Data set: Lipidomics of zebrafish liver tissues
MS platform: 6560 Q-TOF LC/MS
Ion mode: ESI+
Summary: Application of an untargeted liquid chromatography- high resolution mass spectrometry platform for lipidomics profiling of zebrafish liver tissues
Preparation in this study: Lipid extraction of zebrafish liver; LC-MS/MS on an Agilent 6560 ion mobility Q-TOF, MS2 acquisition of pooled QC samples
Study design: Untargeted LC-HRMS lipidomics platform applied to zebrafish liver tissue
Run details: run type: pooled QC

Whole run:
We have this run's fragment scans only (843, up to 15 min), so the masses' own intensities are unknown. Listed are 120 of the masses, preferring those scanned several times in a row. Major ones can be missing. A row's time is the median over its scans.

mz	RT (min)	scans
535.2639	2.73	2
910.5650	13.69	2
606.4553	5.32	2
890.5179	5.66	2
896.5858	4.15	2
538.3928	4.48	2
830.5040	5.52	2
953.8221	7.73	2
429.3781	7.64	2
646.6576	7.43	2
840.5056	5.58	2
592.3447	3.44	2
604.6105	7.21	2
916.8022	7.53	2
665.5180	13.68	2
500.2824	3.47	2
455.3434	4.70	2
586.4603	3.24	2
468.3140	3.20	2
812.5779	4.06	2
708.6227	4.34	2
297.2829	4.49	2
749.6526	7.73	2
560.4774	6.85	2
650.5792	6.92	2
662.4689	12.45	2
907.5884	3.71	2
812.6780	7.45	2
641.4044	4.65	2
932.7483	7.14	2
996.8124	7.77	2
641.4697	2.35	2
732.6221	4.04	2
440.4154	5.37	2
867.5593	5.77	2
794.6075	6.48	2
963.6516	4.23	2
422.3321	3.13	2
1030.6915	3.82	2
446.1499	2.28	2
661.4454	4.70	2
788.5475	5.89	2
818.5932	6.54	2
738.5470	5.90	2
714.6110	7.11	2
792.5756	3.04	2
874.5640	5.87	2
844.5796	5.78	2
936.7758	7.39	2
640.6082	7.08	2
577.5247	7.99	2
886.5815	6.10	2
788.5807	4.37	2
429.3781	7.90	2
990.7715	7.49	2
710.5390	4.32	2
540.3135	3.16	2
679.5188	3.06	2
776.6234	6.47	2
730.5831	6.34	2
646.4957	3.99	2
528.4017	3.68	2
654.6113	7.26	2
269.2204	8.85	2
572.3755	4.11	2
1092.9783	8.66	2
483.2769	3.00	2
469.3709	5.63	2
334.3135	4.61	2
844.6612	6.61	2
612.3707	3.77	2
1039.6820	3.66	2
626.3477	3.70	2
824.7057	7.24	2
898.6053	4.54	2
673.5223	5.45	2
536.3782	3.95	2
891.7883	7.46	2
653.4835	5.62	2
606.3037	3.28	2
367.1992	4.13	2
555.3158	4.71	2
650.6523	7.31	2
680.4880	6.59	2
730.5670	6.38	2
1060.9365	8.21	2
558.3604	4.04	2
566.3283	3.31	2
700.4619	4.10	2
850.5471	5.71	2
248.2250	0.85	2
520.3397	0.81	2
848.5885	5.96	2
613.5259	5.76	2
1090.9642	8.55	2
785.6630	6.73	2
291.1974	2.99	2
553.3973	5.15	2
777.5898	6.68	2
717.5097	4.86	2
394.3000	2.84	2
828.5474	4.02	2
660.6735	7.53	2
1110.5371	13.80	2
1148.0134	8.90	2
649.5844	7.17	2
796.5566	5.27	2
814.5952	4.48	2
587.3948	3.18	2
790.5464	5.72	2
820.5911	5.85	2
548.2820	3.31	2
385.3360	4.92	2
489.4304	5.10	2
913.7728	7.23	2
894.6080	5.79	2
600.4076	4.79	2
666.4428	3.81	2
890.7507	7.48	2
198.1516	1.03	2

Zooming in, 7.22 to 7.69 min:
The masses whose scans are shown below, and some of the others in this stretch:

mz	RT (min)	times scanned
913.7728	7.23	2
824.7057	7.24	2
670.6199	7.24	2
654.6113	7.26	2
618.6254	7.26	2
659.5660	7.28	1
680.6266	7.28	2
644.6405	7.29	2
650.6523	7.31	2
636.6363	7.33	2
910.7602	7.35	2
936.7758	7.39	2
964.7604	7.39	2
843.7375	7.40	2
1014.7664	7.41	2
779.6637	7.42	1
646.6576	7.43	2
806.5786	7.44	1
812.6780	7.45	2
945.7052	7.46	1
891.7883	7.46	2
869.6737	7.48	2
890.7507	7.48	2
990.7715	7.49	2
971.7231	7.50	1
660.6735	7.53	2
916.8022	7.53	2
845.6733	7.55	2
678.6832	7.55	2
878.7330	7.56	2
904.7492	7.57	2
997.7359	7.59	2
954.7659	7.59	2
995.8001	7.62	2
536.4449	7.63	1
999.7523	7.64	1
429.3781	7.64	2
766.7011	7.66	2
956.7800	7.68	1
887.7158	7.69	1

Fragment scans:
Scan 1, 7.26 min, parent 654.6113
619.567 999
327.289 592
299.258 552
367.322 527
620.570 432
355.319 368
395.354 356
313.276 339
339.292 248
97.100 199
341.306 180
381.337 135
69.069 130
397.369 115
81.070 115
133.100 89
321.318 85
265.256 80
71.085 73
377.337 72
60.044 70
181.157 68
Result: Composition C40H80NO5+; not identified further. Estimated probability 0.98. Class: Glycerolipids.
Peak formulas, by exact mass: m/z 69.069 C5H9+; m/z 71.085 C5H11+; m/z 81.070 C6H9+; m/z 97.100 C7H13+; m/z 133.100 C10H13+; m/z 299.258 C18H35O3+; m/z 313.276 C22H35N+•; m/z 327.289 C20H39O3+; m/z 339.292 C24H37N+•; m/z 341.306 C21H41O3+; m/z 355.319 C22H43O3+; m/z 367.322 C23H43O3+; m/z 381.337 C24H45O3+; m/z 395.354 C25H47O3+; m/z 397.369 C25H49O3+; m/z 619.567 C40H75O4+ (loss of H2O + NH3)

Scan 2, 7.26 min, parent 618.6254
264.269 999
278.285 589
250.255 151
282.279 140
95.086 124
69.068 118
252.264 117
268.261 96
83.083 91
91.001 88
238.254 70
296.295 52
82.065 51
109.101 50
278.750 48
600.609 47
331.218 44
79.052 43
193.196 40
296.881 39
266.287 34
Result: Cer 41:1;O2, C41H81NO3, [M+H-H2O]+; ceramide by its class-specific fragments.
Peak formulas, by exact mass: m/z 82.065 C5H8N+; m/z 95.086 C7H11+; m/z 109.101 C8H13+; m/z 238.254 C16H32N+; m/z 264.269 C18H34N+; m/z 278.285 C19H36N+; m/z 282.279 C18H36NO+; m/z 296.295 C19H38NO+; m/z 600.609 C41H78NO+ (loss of H2O)

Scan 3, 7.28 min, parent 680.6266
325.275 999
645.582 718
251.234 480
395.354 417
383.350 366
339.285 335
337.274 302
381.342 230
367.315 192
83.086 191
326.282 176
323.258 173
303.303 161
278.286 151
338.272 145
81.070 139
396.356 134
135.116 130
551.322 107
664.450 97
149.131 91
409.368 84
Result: Composition C42H82NO5+; not identified further. Estimated probability 0.97.
Peak formulas, by exact mass: m/z 81.070 C6H9+; m/z 83.086 C6H11+; m/z 135.116 C10H15+; m/z 303.303 C22H39+; m/z 323.258 C20H35O3+; m/z 337.274 C21H37O3+; m/z 383.350 C24H47O3+; m/z 395.354 C25H47O3+; m/z 409.368 C26H49O3+; m/z 645.582 C42H77O4+ (loss of H2O + NH3)

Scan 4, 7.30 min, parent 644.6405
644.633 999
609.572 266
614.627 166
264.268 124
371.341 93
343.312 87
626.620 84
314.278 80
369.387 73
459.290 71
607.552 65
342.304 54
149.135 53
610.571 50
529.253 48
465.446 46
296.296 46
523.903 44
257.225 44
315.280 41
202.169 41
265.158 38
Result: Ion formula probably C43H82NO2+. This scan alone may not settle the call.

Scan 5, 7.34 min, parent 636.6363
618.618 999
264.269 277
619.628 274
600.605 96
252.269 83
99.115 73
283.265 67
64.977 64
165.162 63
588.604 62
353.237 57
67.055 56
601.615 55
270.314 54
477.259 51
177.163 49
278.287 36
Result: Comes out with scan 2, and together they fit one molecule, C41H81NO3, as [M+H-H2O]+ there and [M+H]+ here. Tentatively the lipid Cer 41:1;O2 (C41H81NO3, [M+H]+). Estimated probability 0.52.
Peak formulas, by exact mass: m/z 67.055 C5H7+; m/z 177.163 C13H21+; m/z 252.269 C17H34N+; m/z 264.269 C18H34N+; m/z 270.314 C18H40N+; m/z 588.604 C40H78NO+ (loss of CH4O2); m/z 600.605 C41H78NO+ (loss of 2 H2O); m/z 618.618 C41H80NO2+ (loss of H2O)

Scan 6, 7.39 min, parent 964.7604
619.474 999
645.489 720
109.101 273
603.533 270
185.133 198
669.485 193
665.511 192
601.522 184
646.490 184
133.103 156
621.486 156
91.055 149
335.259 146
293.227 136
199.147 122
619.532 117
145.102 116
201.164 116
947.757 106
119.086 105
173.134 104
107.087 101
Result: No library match. Formula: undetermined. Low-mass fragments fit 119.086 C9H11+, 109.101 C8H13+, 91.055 C7H7+.

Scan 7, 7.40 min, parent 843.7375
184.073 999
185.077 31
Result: [M+H]+ of SM 44:1;O2, C49H99N2O6P (rule-based lipid annotation).
Peak formulas, by exact mass: m/z 184.073 C5H15NO4P+

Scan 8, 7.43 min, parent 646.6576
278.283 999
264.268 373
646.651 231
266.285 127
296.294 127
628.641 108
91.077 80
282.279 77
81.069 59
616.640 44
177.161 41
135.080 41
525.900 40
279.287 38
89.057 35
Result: Level 3: Cer 43:1;O2 | C43H85NO3 | [M+H-H2O]+.
Peak formulas, by exact mass: m/z 81.069 C6H9+; m/z 135.080 C9H11O+; m/z 264.268 C18H34N+; m/z 266.285 C18H36N+; m/z 278.283 C19H36N+; m/z 282.279 C18H36NO+; m/z 296.294 C19H38NO+; m/z 616.640 C42H82NO+ (loss of CH2O); m/z 628.641 C43H82NO+ (loss of H2O); m/z 646.651 C43H84NO2+ precursor

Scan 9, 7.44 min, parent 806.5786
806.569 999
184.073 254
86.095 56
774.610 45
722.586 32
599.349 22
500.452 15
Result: PC 38:6, C46H80NO8P, [M+H]+; phosphatidylcholine by its class-specific fragments.
Peak formulas, by exact mass: m/z 184.073 C5H15NO4P+; m/z 722.586 C43H81NO5P+ (loss of C3O3); m/z 806.569 C46H81NO8P+ precursor

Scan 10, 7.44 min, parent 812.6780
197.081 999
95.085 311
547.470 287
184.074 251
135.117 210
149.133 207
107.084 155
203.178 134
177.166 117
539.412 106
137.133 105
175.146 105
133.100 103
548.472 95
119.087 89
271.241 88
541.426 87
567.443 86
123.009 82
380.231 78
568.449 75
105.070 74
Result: Lipid: TG 48:6 (C51H86O6, [M+NH4]+).
Peak formulas, by exact mass: m/z 95.085 C7H11+; m/z 105.070 C8H9+; m/z 133.100 C10H13+; m/z 135.117 C10H15+; m/z 137.133 C10H17+; m/z 149.133 C11H17+; m/z 197.081 C10H13O4+; m/z 203.178 C15H23+; m/z 271.241 C20H31+; m/z 539.412 C35H55O4+; m/z 541.426 C35H57O4+; m/z 547.470 C35H63O4+; m/z 567.443 C37H59O4+

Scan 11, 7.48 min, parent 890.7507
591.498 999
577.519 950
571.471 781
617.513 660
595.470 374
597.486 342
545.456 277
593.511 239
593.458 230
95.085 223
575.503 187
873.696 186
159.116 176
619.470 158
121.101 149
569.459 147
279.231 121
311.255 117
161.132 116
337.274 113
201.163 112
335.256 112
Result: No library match. Formula: undetermined. Low-mass fragments fit 161.132 C12H17+, 121.101 C9H13+, 95.085 C7H11+.

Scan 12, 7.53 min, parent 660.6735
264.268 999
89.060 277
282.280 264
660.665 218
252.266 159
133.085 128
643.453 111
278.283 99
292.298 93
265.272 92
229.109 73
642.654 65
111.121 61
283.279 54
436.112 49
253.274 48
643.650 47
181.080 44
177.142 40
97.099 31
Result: Fragments are those of a ceramide. Mass fits Cer 18:1;O2/26:0, C44H87NO3, as [M+H-H2O]+.
Peak formulas, by exact mass: m/z 264.268 C18H34N+; m/z 278.283 C19H36N+; m/z 282.280 C18H36NO+; m/z 292.298 C20H38N+; m/z 642.654 C44H84NO+ (loss of H2O); m/z 660.665 C44H86NO2+ precursor

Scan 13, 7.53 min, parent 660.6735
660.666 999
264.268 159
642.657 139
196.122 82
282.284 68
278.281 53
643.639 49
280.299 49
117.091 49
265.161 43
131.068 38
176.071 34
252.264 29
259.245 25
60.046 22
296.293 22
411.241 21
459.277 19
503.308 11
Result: Cer 18:1;O2/26:0, C44H87NO3, [M+H-H2O]+; ceramide by its class-specific fragments.
Peak formulas, by exact mass: m/z 117.091 C6H13O2+; m/z 264.268 C18H34N+; m/z 280.299 C19H38N+; m/z 296.293 C19H38NO+; m/z 642.657 C44H84NO+ (loss of H2O); m/z 643.639 C44H83O2+ (loss of NH3); m/z 660.666 C44H86NO2+ precursor

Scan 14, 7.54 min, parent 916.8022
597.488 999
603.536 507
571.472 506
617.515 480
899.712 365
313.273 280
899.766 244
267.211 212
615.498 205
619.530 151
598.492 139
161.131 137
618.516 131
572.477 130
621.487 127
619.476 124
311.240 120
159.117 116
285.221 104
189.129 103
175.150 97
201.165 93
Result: Composition C57H106NO7+; not identified further. Estimated probability 0.95. Class: Glycerolipids.
Peak formulas, by exact mass: m/z 159.117 C12H15+; m/z 201.165 C15H21+; m/z 267.211 C20H27+; m/z 285.221 C20H29O+; m/z 313.273 C19H37O3+; m/z 571.472 C37H63O4+; m/z 603.536 C39H71O4+; m/z 615.498 C39H67O5+; m/z 617.515 C39H69O5+; m/z 619.476 C37H65NO6+•; m/z 619.530 C39H71O5+; m/z 899.766 C57H103O7+ (loss of NH3)

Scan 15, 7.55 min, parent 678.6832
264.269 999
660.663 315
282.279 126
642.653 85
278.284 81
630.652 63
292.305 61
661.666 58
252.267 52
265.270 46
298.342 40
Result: Appears at about the same time as scan 12, and the two masses fit one molecule, C44H87NO3, as [M+H-H2O]+ there and [M+H]+ here. Lipid: Cer 18:1;O2/26:0 (C44H87NO3, [M+H]+).
Peak formulas, by exact mass: m/z 252.267 C17H34N+; m/z 264.269 C18H34N+; m/z 278.284 C19H36N+; m/z 282.279 C18H36NO+; m/z 630.652 C43H84NO+ (loss of CH4O2); m/z 642.653 C44H84NO+ (loss of 2 H2O); m/z 660.663 C44H86NO2+ (loss of H2O)

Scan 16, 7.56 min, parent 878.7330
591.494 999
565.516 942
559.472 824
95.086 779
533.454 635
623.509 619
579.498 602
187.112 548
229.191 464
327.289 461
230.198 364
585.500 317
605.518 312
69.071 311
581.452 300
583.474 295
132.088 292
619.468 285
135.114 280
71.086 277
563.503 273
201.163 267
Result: Ion formula probably C56H96NO6+. Estimated probability 0.75. Class: Glycerolipids.
Peak formulas, by exact mass: m/z 69.071 C5H9+; m/z 71.086 C5H11+; m/z 95.086 C7H11+; m/z 187.112 C13H15O+; m/z 201.163 C15H21+; m/z 327.289 C20H39O3+; m/z 533.454 C34H61O4+; m/z 559.472 C36H63O4+; m/z 563.503 C36H67O4+; m/z 565.516 C36H69O4+; m/z 579.498 C36H67O5+; m/z 581.452 C38H61O4+; m/z 583.474 C38H63O4+; m/z 585.500 C42H65O+; m/z 591.494 C37H67O5+; m/z 605.518 C41H67NO2+•; m/z 619.468 C41H63O4+; m/z 623.509 C37H69NO6+•

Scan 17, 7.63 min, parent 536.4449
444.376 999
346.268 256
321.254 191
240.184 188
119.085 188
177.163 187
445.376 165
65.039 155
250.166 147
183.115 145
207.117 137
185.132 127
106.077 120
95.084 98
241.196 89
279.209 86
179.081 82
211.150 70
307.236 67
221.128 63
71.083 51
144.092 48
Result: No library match. Formula: undetermined. Precursor loses C3H9NO2 to 445.376. Low-mass fragments fit 119.085 C9H11+, 65.039 C5H5+.

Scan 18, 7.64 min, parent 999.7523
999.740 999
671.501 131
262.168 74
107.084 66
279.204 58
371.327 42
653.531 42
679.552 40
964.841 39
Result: Ion formula probably C65H100NaO6+.
Peak formulas, by exact mass: m/z 371.327 C24H44NaO+; m/z 653.531 C46H69O2+; m/z 999.740 C65H100NaO6+ precursor

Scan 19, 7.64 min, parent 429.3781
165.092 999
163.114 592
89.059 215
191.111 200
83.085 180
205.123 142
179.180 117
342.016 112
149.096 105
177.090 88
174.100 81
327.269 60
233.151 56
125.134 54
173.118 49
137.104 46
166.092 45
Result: Composition C29H49O2+; not identified further. Estimated probability 0.98. Class: Prenol lipids.
Ranked candidates for C29H48O2 [M+H]+: Cc1c(C)c2c(c(C)c1O)CCC(C)(C=CCC(C)CCCC(C)CCCC(C)C)O2 26%; not listed 74%
Peak formulas, by exact mass: m/z 83.085 C6H11+; m/z 149.096 C10H13O+; m/z 165.092 C10H13O2+; m/z 177.090 C11H13O2+; m/z 179.180 C13H23+; m/z 205.123 C13H17O2+; m/z 327.269 C23H35O+ (loss of C6H14O)

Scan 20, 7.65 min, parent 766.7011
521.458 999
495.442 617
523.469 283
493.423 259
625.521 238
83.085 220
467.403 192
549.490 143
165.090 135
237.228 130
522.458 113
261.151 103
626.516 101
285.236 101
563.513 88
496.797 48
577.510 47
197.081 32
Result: triacylglycerol; TG 44:1; C47H88O6; [M+NH4]+. Only the total of carbons and double bonds is known.
Peak formulas, by exact mass: m/z 83.085 C6H11+; m/z 165.090 C10H13O2+; m/z 493.423 C31H57O4+; m/z 495.442 C31H59O4+; m/z 521.458 C33H61O4+; m/z 523.469 C33H63O4+; m/z 549.490 C35H65O4+

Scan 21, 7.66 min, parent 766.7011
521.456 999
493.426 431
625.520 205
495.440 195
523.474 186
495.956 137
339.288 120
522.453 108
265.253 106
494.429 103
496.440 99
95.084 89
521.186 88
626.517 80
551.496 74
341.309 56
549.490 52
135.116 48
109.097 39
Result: Lipid: TG 44:1 (C47H88O6, [M+NH4]+).
Peak formulas, by exact mass: m/z 135.116 C10H15+; m/z 265.253 C18H33O+; m/z 339.288 C21H39O3+; m/z 493.426 C31H57O4+; m/z 495.440 C31H59O4+; m/z 521.456 C33H61O4+; m/z 522.453 C32H60NO4+; m/z 523.474 C33H63O4+; m/z 549.490 C35H65O4+

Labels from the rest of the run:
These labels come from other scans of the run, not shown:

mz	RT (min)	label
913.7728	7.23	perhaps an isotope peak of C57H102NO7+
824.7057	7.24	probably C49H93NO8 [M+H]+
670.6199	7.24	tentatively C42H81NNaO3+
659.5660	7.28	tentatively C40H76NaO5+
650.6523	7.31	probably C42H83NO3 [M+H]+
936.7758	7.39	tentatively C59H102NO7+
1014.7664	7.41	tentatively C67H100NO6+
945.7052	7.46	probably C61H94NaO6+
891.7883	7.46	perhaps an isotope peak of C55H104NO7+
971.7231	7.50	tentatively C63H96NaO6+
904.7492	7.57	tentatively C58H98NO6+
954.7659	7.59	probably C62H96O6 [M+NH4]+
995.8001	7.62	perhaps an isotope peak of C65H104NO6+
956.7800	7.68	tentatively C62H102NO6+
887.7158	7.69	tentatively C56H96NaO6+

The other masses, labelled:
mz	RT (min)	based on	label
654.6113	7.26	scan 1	C40H80NO5+
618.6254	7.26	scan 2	Cer 41:1;O2, C41H81NO3 [M+H-H2O]+
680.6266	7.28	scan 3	C42H82NO5+
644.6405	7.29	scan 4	tentatively C43H82NO2+
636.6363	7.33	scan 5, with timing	probably [M+H]+ of the molecule that gives 618.6254 (Cer 41:1;O2)
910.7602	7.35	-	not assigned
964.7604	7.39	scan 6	not assigned
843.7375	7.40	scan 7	SM 44:1;O2, C49H99N2O6P [M+H]+
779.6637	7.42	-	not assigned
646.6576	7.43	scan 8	Cer 43:1;O2, C43H85NO3 [M+H-H2O]+
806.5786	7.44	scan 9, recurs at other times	PC 38:6, C46H80NO8P [M+H]+ (perhaps background, or a peak's tail)
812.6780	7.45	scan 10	TG 48:6, C51H86O6 [M+NH4]+
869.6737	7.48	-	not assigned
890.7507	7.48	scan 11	not assigned
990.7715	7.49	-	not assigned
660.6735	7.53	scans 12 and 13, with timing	probably [M+H-H2O]+ of the molecule that gives 678.6832 (Cer 18:1;O2/26:0)
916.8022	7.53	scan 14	C57H106NO7+
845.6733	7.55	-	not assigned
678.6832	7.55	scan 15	Cer 18:1;O2/26:0, C44H87NO3 [M+H]+
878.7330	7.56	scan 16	tentatively C56H96NO6+
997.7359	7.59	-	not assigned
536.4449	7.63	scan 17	not assigned
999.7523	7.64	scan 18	tentatively C65H100NaO6+
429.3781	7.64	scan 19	C29H49O2+
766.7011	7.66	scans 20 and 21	TG 44:1, C47H88O6 [M+NH4]+

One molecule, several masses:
- At 7.26 min, 2 masses probably come from one molecule, Cer 41:1;O2 (C41H81NO3): 618.6254 [M+H-H2O]+ and 636.6363 [M+H]+.
- At 7.55 min, 2 masses probably come from one molecule, Cer 18:1;O2/26:0 (C44H87NO3): 678.6832 [M+H]+ and 660.6735 [M+H-H2O]+.